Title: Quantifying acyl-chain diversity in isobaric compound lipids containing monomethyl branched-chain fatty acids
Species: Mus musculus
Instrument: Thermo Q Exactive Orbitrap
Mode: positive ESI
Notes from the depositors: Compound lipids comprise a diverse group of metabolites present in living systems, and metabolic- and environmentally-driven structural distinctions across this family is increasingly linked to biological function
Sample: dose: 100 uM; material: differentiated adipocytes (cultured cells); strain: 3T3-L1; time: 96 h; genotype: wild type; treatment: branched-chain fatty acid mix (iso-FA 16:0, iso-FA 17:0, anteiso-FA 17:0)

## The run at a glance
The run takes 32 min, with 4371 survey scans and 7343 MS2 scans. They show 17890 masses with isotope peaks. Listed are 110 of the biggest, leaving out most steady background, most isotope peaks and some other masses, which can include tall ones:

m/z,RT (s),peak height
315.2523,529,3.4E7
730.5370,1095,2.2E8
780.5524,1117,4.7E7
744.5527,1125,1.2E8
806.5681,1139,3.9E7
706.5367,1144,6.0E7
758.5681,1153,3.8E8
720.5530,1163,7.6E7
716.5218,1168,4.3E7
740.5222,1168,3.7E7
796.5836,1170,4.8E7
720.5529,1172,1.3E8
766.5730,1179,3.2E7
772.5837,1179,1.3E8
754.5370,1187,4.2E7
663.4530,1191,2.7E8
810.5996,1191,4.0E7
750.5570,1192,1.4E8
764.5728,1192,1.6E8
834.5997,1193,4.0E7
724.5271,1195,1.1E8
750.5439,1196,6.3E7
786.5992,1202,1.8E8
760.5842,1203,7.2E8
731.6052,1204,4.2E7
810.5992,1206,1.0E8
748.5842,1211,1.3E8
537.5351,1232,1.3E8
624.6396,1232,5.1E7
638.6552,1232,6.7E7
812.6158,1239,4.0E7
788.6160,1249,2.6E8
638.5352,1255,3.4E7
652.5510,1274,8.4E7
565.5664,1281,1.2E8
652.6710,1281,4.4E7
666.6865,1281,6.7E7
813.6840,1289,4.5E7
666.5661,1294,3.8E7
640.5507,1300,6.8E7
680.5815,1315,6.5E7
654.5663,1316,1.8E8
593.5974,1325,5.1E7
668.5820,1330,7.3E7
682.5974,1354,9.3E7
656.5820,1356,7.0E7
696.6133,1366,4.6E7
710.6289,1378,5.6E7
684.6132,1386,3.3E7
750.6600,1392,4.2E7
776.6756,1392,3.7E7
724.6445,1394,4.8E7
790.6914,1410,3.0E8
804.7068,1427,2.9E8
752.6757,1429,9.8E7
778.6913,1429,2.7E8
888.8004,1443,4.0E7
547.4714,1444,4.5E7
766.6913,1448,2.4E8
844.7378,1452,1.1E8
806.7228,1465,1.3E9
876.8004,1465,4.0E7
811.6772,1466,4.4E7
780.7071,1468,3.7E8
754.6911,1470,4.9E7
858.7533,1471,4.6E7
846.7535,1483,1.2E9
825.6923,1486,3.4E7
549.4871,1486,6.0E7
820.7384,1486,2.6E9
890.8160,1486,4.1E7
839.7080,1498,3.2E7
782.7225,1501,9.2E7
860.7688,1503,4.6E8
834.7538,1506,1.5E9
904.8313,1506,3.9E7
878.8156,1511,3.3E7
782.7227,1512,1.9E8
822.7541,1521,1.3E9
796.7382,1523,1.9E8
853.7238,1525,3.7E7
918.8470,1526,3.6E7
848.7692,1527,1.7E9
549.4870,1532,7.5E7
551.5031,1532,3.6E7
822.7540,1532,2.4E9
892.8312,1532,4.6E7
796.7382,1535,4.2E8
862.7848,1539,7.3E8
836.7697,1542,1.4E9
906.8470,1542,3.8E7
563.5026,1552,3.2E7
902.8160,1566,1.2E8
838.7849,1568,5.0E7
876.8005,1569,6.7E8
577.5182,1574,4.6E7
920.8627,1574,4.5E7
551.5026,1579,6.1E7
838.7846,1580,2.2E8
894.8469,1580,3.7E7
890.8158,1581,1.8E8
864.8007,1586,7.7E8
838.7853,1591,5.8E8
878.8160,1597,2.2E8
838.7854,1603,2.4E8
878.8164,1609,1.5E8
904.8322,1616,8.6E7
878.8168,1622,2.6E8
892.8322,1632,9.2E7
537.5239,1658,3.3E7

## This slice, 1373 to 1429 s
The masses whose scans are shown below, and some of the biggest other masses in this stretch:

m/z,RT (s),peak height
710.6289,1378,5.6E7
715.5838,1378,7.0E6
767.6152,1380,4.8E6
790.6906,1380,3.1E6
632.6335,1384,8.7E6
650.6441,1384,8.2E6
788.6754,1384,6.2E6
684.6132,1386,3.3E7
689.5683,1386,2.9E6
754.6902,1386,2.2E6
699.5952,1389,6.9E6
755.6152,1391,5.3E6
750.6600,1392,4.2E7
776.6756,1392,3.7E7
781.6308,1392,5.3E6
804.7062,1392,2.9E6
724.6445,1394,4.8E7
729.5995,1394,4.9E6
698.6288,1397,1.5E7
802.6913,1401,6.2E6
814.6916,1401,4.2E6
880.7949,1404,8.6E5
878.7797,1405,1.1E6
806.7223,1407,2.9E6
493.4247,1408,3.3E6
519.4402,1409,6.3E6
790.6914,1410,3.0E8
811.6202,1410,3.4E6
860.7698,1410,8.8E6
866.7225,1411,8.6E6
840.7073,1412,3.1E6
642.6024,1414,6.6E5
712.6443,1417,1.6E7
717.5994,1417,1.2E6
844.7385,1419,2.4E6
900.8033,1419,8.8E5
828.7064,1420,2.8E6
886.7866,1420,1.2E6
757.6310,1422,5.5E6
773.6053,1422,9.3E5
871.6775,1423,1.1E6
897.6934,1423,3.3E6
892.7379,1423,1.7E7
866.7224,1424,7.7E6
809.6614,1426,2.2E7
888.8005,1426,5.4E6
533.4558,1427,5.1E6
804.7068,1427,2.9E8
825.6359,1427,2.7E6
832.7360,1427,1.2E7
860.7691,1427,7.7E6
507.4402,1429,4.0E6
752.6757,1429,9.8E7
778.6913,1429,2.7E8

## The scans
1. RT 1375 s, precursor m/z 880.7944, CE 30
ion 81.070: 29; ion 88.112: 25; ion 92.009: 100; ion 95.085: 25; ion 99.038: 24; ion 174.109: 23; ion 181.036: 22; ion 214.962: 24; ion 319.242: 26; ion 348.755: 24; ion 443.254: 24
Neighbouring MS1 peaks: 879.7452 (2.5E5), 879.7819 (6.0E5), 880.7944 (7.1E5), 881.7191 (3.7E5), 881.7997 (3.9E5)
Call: Low-mass fragments fit 95.085 C7H11+, 88.112 C5H14N+, 81.070 C6H9+.

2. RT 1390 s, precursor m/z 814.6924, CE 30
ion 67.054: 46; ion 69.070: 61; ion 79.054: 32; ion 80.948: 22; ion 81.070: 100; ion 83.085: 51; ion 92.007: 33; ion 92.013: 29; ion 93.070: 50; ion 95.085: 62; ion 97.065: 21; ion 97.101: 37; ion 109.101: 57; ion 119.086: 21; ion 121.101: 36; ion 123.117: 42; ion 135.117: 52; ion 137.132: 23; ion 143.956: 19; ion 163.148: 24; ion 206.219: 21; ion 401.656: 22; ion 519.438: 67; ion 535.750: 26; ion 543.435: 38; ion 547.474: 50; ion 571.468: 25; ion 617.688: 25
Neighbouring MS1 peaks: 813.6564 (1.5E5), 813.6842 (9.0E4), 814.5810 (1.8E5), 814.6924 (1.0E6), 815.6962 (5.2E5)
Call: The ion is C51H92NO6+. Likely class: Glycerolipids.
Peak assignments: 67.054 C5H7+; 69.070 C5H9+; 79.054 C6H7+; 81.070 C6H9+; 83.085 C6H11+; 93.070 C7H9+; 95.085 C7H11+; 97.065 C6H9O+; 97.101 C7H13+; 109.101 C8H13+; 119.086 C9H11+; 121.101 C9H13+; 123.117 C9H15+; 135.117 C10H15+; 137.132 C10H17+; 163.148 C12H19+; 519.438 C33H59O4+

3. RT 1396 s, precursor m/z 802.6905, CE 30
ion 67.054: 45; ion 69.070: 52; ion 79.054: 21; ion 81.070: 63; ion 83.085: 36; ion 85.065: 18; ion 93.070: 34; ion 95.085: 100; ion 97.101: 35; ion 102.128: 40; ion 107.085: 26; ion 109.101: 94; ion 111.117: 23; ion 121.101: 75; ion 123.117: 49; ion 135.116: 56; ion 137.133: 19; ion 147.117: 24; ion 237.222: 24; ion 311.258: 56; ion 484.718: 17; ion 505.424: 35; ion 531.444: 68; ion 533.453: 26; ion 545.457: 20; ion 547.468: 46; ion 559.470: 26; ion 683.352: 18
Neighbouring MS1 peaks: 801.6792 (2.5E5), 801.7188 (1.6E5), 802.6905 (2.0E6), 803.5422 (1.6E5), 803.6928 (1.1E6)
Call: The ion is C50H92NO6+. Likely class: Glycerolipids.
Peak assignments: 67.054 C5H7+; 69.070 C5H9+; 79.054 C6H7+; 81.070 C6H9+; 83.085 C6H11+; 85.065 C5H9O+; 93.070 C7H9+; 95.085 C7H11+; 97.101 C7H13+; 107.085 C8H11+; 109.101 C8H13+; 111.117 C8H15+; 121.101 C9H13+; 123.117 C9H15+; 135.116 C10H15+; 137.133 C10H17+; 147.117 C11H15+; 311.258 C19H35O3+; 505.424 C32H57O4+; 533.453 C34H61O4+; 545.457 C35H61O4+; 559.470 C36H63O4+

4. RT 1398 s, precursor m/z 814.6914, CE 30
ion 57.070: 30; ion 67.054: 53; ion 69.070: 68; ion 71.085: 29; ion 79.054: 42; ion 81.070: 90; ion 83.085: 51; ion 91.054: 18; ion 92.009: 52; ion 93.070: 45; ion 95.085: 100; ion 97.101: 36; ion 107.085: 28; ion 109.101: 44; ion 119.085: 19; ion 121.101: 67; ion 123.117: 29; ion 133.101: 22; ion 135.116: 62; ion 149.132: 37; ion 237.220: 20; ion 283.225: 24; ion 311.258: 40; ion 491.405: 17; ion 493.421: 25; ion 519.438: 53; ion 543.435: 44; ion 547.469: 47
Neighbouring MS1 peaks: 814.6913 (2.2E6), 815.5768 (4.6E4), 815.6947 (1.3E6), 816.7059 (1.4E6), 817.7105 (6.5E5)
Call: Best ion formula, uncertain: C51H92NO6+.
Peak assignments: 57.070 C4H9+; 67.054 C5H7+; 69.070 C5H9+; 71.085 C5H11+; 79.054 C6H7+; 81.070 C6H9+; 83.085 C6H11+; 91.054 C7H7+; 93.070 C7H9+; 95.085 C7H11+; 97.101 C7H13+; 107.085 C8H11+; 109.101 C8H13+; 119.085 C9H11+; 121.101 C9H13+; 123.117 C9H15+; 133.101 C10H13+; 135.116 C10H15+; 149.132 C11H17+; 237.220 C16H29O+; 311.258 C19H35O3+; 519.438 C33H59O4+; 547.469 C35H63O4+

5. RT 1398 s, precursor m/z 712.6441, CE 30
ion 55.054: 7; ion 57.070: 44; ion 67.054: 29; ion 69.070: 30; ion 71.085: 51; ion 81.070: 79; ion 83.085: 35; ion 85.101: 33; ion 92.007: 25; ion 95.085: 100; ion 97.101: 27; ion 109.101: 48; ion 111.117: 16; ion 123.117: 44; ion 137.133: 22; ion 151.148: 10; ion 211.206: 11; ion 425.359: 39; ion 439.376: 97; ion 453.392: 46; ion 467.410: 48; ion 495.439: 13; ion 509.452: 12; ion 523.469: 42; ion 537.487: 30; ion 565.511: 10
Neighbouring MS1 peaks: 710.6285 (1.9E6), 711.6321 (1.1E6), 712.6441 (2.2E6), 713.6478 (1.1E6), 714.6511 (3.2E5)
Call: [M+NH4]+ of TG 40:0, C43H82O6 (rule-based lipid annotation).
Peak assignments: 55.054 C4H7+; 57.070 C4H9+; 67.054 C5H7+; 69.070 C5H9+; 71.085 C5H11+; 81.070 C6H9+; 83.085 C6H11+; 85.101 C6H13+; 95.085 C7H11+; 97.101 C7H13+; 109.101 C8H13+; 111.117 C8H15+; 123.117 C9H15+; 137.133 C10H17+; 151.148 C11H19+; 211.206 C14H27O+; 439.376 C27H51O4+; 453.392 C28H53O4+; 495.439 C31H59O4+; 523.469 C33H63O4+; 537.487 C34H65O4+

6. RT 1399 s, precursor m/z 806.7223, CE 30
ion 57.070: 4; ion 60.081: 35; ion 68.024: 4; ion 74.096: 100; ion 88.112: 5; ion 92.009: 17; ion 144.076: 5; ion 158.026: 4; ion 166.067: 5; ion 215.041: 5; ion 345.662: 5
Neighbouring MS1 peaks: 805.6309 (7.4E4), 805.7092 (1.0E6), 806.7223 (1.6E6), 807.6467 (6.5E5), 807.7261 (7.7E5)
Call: The ion is C50H96NO6+. Likely class: Glycerolipids.

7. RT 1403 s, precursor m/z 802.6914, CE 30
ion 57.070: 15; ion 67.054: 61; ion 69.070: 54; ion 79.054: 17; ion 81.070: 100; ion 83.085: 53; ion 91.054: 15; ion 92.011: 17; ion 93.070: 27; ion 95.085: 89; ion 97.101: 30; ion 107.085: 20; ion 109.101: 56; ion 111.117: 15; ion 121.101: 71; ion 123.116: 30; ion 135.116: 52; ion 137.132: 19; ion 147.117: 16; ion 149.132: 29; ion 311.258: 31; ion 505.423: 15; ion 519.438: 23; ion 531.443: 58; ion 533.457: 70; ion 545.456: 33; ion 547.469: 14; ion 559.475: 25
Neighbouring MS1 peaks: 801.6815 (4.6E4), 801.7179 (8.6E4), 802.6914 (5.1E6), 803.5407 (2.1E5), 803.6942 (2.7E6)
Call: Lipid: TG 47:4 (C50H88O6, [M+NH4]+). Only the total of carbons and double bonds is known.
Peak assignments: 57.070 C4H9+; 67.054 C5H7+; 69.070 C5H9+; 79.054 C6H7+; 81.070 C6H9+; 83.085 C6H11+; 91.054 C7H7+; 93.070 C7H9+; 95.085 C7H11+; 97.101 C7H13+; 107.085 C8H11+; 109.101 C8H13+; 111.117 C8H15+; 121.101 C9H13+; 123.116 C9H15+; 135.116 C10H15+; 137.132 C10H17+; 147.117 C11H15+; 149.132 C11H17+; 311.258 C19H35O3+; 505.423 C32H57O4+; 519.438 C33H59O4+; 533.457 C34H61O4+; 545.456 C35H61O4+; 547.469 C35H63O4+

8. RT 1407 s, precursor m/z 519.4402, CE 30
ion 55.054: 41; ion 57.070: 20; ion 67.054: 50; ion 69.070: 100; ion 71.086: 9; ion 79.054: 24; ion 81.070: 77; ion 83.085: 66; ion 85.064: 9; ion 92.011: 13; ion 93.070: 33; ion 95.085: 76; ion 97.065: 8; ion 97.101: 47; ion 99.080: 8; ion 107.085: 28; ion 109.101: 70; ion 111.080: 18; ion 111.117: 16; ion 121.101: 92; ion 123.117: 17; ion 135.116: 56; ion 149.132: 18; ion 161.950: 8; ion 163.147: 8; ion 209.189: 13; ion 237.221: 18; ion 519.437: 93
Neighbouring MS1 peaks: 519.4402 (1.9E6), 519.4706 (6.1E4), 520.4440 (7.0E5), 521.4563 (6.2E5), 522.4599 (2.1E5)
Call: The ion is C33H59O4+. Likely class: Glycerolipids. May be an in-source fragment.
Peak assignments: 55.054 C4H7+; 57.070 C4H9+; 67.054 C5H7+; 69.070 C5H9+; 71.086 C5H11+; 79.054 C6H7+; 81.070 C6H9+; 83.085 C6H11+; 85.064 C5H9O+; 93.070 C7H9+; 95.085 C7H11+; 97.065 C6H9O+; 97.101 C7H13+; 99.080 C6H11O+; 107.085 C8H11+; 109.101 C8H13+; 111.080 C7H11O+; 111.117 C8H15+; 121.101 C9H13+; 123.117 C9H15+; 135.116 C10H15+; 149.132 C11H17+; 209.189 C14H25O+; 237.221 C16H29O+; 519.437 precursor

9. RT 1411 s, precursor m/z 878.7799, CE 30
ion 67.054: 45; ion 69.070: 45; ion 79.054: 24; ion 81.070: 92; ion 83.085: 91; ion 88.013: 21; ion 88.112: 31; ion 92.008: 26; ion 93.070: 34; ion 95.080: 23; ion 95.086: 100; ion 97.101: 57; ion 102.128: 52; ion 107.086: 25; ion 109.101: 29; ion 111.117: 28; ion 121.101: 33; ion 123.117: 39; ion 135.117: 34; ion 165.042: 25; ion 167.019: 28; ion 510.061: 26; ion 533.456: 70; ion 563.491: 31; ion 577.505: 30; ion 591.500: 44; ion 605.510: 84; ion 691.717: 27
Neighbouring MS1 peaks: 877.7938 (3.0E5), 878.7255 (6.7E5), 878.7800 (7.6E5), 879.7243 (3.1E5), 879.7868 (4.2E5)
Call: Best ion formula, uncertain: C54H104NO7+. This ion alone may not settle the call.
Peak assignments: 67.054 C5H7+; 69.070 C5H9+; 79.054 C6H7+; 81.070 C6H9+; 83.085 C6H11+; 88.112 C5H14N+; 93.070 C7H9+; 95.086 C7H11+; 97.101 C7H13+; 102.128 C6H16N+; 107.086 C8H11+; 109.101 C8H13+; 111.117 C8H15+; 121.101 C9H13+; 123.117 C9H15+; 135.117 C10H15+; 165.042 C8H7NO3+•; 167.019 C4H7O7+; 533.456 C34H61O4+; 563.491 C35H65NO4+•; 577.505 C36H67NO4+•; 605.510 C38H69O5+

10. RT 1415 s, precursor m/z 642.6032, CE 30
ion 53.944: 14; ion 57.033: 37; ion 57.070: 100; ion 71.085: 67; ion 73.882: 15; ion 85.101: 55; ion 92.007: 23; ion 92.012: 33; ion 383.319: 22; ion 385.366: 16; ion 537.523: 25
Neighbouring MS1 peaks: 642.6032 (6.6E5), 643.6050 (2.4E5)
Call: The ion is C39H80NO5+. Likely class: Glycerolipids.
Peak assignments: 57.033 C3H5O+; 57.070 C4H9+; 71.085 C5H11+; 85.101 C6H13+; 385.366 C24H49O3+; 537.523 C35H69O3+

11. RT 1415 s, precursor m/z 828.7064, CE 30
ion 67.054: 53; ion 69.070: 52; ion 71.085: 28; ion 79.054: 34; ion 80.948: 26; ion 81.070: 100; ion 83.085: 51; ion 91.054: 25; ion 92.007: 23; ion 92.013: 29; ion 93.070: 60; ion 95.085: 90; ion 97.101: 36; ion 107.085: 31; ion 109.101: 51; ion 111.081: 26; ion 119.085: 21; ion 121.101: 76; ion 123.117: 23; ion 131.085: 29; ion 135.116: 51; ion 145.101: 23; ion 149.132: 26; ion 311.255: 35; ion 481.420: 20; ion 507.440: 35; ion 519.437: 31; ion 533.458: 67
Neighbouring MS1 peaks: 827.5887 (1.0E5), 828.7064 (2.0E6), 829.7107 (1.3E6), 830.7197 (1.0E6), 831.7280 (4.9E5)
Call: The ion is C52H94NO6+. Likely class: Glycerolipids.
Peak assignments: 67.054 C5H7+; 69.070 C5H9+; 71.085 C5H11+; 79.054 C6H7+; 81.070 C6H9+; 83.085 C6H11+; 91.054 C7H7+; 93.070 C7H9+; 95.085 C7H11+; 97.101 C7H13+; 107.085 C8H11+; 109.101 C8H13+; 111.081 C7H11O+; 119.085 C9H11+; 121.101 C9H13+; 123.117 C9H15+; 131.085 C10H11+; 135.116 C10H15+; 145.101 C11H13+; 149.132 C11H17+; 507.440 C32H59O4+

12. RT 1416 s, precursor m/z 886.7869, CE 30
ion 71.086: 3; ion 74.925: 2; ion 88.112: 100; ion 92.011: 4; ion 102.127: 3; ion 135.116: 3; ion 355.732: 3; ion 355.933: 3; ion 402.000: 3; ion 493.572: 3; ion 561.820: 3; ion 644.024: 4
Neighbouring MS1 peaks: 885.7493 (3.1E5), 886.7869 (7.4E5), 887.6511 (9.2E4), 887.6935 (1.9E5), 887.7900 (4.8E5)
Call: Best ion formula, uncertain: C56H104NO6+. This scan alone may not settle the call.

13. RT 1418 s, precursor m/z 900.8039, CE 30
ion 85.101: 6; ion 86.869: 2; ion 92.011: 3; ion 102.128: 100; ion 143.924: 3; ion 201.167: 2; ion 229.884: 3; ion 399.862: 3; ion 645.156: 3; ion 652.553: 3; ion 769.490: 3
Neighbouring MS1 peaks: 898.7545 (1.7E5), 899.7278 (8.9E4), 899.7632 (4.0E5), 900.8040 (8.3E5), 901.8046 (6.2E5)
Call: Low-mass fragments fit 102.128 C6H16N+, 85.101 C6H13+.

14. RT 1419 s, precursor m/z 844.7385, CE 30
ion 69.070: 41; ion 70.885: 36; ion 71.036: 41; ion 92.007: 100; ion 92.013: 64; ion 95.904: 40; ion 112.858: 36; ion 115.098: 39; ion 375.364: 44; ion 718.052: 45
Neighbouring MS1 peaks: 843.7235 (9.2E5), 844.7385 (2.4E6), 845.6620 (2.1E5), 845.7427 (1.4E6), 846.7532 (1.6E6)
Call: Best ion formula, uncertain: C53H98NO6+. Some main peaks are unassigned, so the spectrum may be mixed.

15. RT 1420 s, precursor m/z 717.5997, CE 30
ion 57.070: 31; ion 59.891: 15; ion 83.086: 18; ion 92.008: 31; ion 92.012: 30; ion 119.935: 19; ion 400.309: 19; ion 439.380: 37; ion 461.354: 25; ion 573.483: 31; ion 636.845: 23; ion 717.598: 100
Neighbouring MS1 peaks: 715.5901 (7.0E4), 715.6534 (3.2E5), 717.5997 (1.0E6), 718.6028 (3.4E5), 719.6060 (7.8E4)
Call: This mass peaks at the same time as that of scan 5, and the two masses fit one molecule, C43H82O6, as [M+NH4]+ there and [M+Na]+ here. The ion is then C43H82NaO6+.

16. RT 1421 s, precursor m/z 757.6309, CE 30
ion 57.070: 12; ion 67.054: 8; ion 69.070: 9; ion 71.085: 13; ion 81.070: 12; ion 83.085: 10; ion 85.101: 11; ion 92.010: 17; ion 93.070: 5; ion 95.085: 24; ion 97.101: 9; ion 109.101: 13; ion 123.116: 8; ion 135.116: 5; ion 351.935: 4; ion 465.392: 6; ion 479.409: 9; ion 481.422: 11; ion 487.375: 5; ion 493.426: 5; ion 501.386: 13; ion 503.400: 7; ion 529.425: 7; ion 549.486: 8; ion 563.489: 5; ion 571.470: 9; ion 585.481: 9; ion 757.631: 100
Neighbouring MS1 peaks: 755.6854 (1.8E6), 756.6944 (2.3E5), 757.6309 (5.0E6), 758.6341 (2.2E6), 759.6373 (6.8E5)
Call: Best ion formula, uncertain: C46H86NaO6+.
Peak assignments: 57.070 C4H9+; 67.054 C5H7+; 69.070 C5H9+; 71.085 C5H11+; 81.070 C6H9+; 83.085 C6H11+; 85.101 C6H13+; 93.070 C7H9+; 95.085 C7H11+; 97.101 C7H13+; 109.101 C8H13+; 123.116 C9H15+; 135.116 C10H15+; 479.409 C30H55O4+; 481.422 C28H58NaO4+; 487.375 C29H52NaO4+; 549.486 C35H65O4+; 571.470 C35H64NaO4+; 757.631 precursor

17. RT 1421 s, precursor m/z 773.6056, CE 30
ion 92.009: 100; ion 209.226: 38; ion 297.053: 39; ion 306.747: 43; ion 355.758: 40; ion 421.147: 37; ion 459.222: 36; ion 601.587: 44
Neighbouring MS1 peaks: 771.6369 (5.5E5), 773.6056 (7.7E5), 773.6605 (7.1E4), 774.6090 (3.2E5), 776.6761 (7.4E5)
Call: The ion is C46H86KO6+. This ion alone may not settle the call. Some main peaks are unassigned, so the spectrum may be mixed.

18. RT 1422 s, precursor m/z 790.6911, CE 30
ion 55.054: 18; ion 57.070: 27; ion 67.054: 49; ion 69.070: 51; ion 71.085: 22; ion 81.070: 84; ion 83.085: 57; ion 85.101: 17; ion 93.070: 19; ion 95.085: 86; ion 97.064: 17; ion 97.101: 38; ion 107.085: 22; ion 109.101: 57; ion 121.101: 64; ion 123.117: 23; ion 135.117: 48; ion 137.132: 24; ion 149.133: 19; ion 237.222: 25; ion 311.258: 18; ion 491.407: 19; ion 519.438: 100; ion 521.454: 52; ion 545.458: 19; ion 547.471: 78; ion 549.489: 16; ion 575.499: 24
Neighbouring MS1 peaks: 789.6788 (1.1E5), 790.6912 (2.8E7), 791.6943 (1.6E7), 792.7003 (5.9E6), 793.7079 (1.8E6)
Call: [M+NH4]+ of TG 46:3, C49H88O6 (rule-based lipid annotation). Only the total of carbons and double bonds is known.
Peak assignments: 55.054 C4H7+; 57.070 C4H9+; 67.054 C5H7+; 69.070 C5H9+; 71.085 C5H11+; 81.070 C6H9+; 83.085 C6H11+; 85.101 C6H13+; 93.070 C7H9+; 95.085 C7H11+; 97.064 C6H9O+; 97.101 C7H13+; 107.085 C8H11+; 109.101 C8H13+; 121.101 C9H13+; 123.117 C9H15+; 135.117 C10H15+; 137.132 C10H17+; 149.133 C11H17+; 311.258 C19H35O3+; 491.407 C31H55O4+; 519.438 C33H59O4+; 521.454 C33H61O4+; 547.471 C35H63O4+

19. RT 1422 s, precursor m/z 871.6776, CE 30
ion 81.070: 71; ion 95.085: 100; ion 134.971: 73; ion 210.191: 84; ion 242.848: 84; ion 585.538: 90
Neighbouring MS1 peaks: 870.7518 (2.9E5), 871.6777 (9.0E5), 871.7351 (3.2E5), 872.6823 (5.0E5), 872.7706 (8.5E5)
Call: Best ion formula, uncertain: C55H92NaO6+.
Peak assignments: 81.070 C6H9+; 95.085 C7H11+; 585.538 C43H69+

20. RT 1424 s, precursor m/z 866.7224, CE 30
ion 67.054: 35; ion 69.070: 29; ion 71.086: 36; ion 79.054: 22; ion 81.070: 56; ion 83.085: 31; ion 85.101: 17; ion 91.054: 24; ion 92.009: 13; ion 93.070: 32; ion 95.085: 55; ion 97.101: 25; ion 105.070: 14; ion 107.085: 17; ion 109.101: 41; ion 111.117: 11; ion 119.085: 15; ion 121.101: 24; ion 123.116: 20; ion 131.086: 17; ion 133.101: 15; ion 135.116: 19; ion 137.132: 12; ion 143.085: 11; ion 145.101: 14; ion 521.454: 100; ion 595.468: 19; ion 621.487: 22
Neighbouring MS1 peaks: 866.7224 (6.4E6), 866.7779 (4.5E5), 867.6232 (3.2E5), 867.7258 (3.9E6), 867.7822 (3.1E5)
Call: Lipid: TG 52:7 (C55H92O6, [M+NH4]+). Sum composition; the individual chains are not resolved.
Peak assignments: 67.054 C5H7+; 69.070 C5H9+; 71.086 C5H11+; 79.054 C6H7+; 81.070 C6H9+; 83.085 C6H11+; 85.101 C6H13+; 91.054 C7H7+; 93.070 C7H9+; 95.085 C7H11+; 97.101 C7H13+; 105.070 C8H9+; 107.085 C8H11+; 109.101 C8H13+; 111.117 C8H15+; 119.085 C9H11+; 121.101 C9H13+; 123.116 C9H15+; 131.086 C10H11+; 133.101 C10H13+; 135.116 C10H15+; 137.132 C10H17+; 143.085 C11H11+; 145.101 C11H13+; 521.454 C33H61O4+; 621.487 C41H65O4+

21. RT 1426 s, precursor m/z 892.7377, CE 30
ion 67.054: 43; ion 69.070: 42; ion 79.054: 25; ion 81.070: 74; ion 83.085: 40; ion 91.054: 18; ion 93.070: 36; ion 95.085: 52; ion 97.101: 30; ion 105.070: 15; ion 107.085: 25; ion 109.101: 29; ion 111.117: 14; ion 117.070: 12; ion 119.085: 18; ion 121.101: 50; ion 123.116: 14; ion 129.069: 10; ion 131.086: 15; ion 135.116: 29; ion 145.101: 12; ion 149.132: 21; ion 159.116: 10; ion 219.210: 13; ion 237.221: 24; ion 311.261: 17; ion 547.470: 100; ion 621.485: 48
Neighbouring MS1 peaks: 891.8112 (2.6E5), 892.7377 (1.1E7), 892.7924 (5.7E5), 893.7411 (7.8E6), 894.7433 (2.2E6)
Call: [M+NH4]+ of TG 54:8, C57H94O6 (rule-based lipid annotation). Sum composition; the individual chains are not resolved.
Peak assignments: 67.054 C5H7+; 69.070 C5H9+; 79.054 C6H7+; 81.070 C6H9+; 83.085 C6H11+; 91.054 C7H7+; 93.070 C7H9+; 95.085 C7H11+; 97.101 C7H13+; 105.070 C8H9+; 107.085 C8H11+; 109.101 C8H13+; 111.117 C8H15+; 117.070 C9H9+; 119.085 C9H11+; 121.101 C9H13+; 123.116 C9H15+; 129.069 C10H9+; 131.086 C10H11+; 135.116 C10H15+; 145.101 C11H13+; 149.132 C11H17+; 159.116 C12H15+; 219.210 C16H27+; 237.221 C16H29O+; 311.261 C22H33N+•; 547.470 C35H63O4+; 621.485 C41H65O4+

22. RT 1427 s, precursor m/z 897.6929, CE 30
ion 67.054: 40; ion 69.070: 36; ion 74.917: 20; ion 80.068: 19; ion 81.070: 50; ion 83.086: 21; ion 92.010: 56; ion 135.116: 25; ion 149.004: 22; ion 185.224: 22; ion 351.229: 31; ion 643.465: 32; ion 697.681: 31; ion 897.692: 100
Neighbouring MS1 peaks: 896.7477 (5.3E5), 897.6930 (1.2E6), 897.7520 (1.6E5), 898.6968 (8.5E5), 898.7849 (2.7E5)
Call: Elutes with scan 21, and together they fit one molecule, C57H94O6, as [M+NH4]+ there and [M+Na]+ here. The ion is then C57H94NaO6+.
Peak assignments: 67.054 C5H7+; 69.070 C5H9+; 81.070 C6H9+; 83.086 C6H11+; 135.116 C10H15+; 351.229 C22H32NaO2+; 897.692 precursor

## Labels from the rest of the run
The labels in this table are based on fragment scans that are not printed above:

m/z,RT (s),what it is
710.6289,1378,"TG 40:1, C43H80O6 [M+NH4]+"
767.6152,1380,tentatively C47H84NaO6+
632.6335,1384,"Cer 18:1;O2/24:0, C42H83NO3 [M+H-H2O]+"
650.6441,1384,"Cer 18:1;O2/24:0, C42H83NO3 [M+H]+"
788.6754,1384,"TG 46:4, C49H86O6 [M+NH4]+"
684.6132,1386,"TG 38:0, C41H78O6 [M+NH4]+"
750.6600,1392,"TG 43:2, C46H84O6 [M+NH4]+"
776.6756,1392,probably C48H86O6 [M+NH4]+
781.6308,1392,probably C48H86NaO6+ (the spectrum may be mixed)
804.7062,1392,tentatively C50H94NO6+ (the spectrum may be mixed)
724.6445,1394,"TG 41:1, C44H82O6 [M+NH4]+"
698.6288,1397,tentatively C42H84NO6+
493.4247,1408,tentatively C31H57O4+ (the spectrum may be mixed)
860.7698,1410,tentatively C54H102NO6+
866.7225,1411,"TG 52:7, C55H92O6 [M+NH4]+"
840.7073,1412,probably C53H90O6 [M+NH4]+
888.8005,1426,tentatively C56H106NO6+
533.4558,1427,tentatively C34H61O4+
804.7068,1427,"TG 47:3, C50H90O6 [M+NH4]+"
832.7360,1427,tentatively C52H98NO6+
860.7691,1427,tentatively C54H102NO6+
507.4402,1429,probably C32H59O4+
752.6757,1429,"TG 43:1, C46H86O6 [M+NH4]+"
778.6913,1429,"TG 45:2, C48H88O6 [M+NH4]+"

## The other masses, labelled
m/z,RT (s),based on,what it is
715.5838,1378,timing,probably [M+Na]+ of the molecule that gives 710.6289 (TG 40:1)
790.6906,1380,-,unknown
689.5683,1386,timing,probably [M+Na]+ of the molecule that gives 684.6132 (TG 38:0)
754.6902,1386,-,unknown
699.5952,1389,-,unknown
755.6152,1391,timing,probably [M+Na]+ of the molecule that gives 750.6600 (TG 43:2)
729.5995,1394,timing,probably [M+Na]+ of the molecule that gives 724.6445 (TG 41:1)
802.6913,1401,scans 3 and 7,"TG 47:4, C50H88O6 [M+NH4]+"
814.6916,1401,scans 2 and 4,C51H92NO6+
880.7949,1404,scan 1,unknown
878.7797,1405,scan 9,tentatively C54H104NO7+
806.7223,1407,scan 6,C50H96NO6+
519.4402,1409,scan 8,C33H59O4+
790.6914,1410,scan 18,"TG 46:3, C49H88O6 [M+NH4]+"
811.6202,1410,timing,probably [M+K]+ of the molecule that gives 790.6914 (TG 46:3)
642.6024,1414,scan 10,C39H80NO5+
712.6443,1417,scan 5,"TG 40:0, C43H82O6 [M+NH4]+"
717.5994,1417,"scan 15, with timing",probably [M+Na]+ of the molecule that gives 712.6443 (TG 40:0)
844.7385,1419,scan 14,tentatively C53H98NO6+ (the spectrum may be mixed)
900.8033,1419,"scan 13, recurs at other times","unknown (perhaps background, or a peak's tail)"
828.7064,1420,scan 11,C52H94NO6+
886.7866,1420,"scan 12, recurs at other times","tentatively C56H104NO6+ (perhaps background, or a peak's tail)"
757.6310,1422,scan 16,tentatively C46H86NaO6+
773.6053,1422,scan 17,probably C46H86KO6+ (the spectrum may be mixed)
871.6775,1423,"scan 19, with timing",probably [M+Na]+ of the molecule that gives 866.7224 (TG 52:7)
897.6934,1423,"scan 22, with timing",probably [M+Na]+ of the molecule that gives 892.7379 (TG 54:8)
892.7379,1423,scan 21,"TG 54:8, C57H94O6 [M+NH4]+"
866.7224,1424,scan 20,"TG 52:7, C55H92O6 [M+NH4]+"
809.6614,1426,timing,probably [M+Na]+ of the molecule that gives 804.7068 (TG 47:3)
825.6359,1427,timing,probably [M+K]+ of the molecule that gives 804.7068 (TG 47:3)

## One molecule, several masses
- At 1378 s, 2 masses probably come from one molecule, TG 40:1 (C43H80O6): 710.6289 [M+NH4]+ and 715.5838 [M+Na]+.
- At 1386 s, 2 masses probably come from one molecule, TG 38:0 (C41H78O6): 684.6132 [M+NH4]+ and 689.5683 [M+Na]+.
- At 1392 s, 2 masses probably come from one molecule, TG 43:2 (C46H84O6): 750.6600 [M+NH4]+ and 755.6152 [M+Na]+.
- At 1394 s, 2 masses probably come from one molecule, TG 41:1 (C44H82O6): 724.6445 [M+NH4]+ and 729.5995 [M+Na]+.
- At 1410 s, 2 masses probably come from one molecule, TG 46:3 (C49H88O6): 790.6914 [M+NH4]+ and 811.6202 [M+K]+.
- At 1417 s, 2 masses probably come from one molecule, TG 40:0 (C43H82O6): 712.6443 [M+NH4]+ and 717.5994 [M+Na]+.
- At 1423 s, 2 masses probably come from one molecule, TG 54:8 (C57H94O6): 892.7379 [M+NH4]+ and 897.6934 [M+Na]+.
- At 1424 s, 2 masses probably come from one molecule, TG 52:7 (C55H92O6): 866.7224 [M+NH4]+ and 871.6775 [M+Na]+.
- At 1427 s, 3 masses probably come from one molecule, TG 47:3 (C50H90O6): 804.7068 [M+NH4]+, 809.6614 [M+Na]+ and 825.6359 [M+K]+.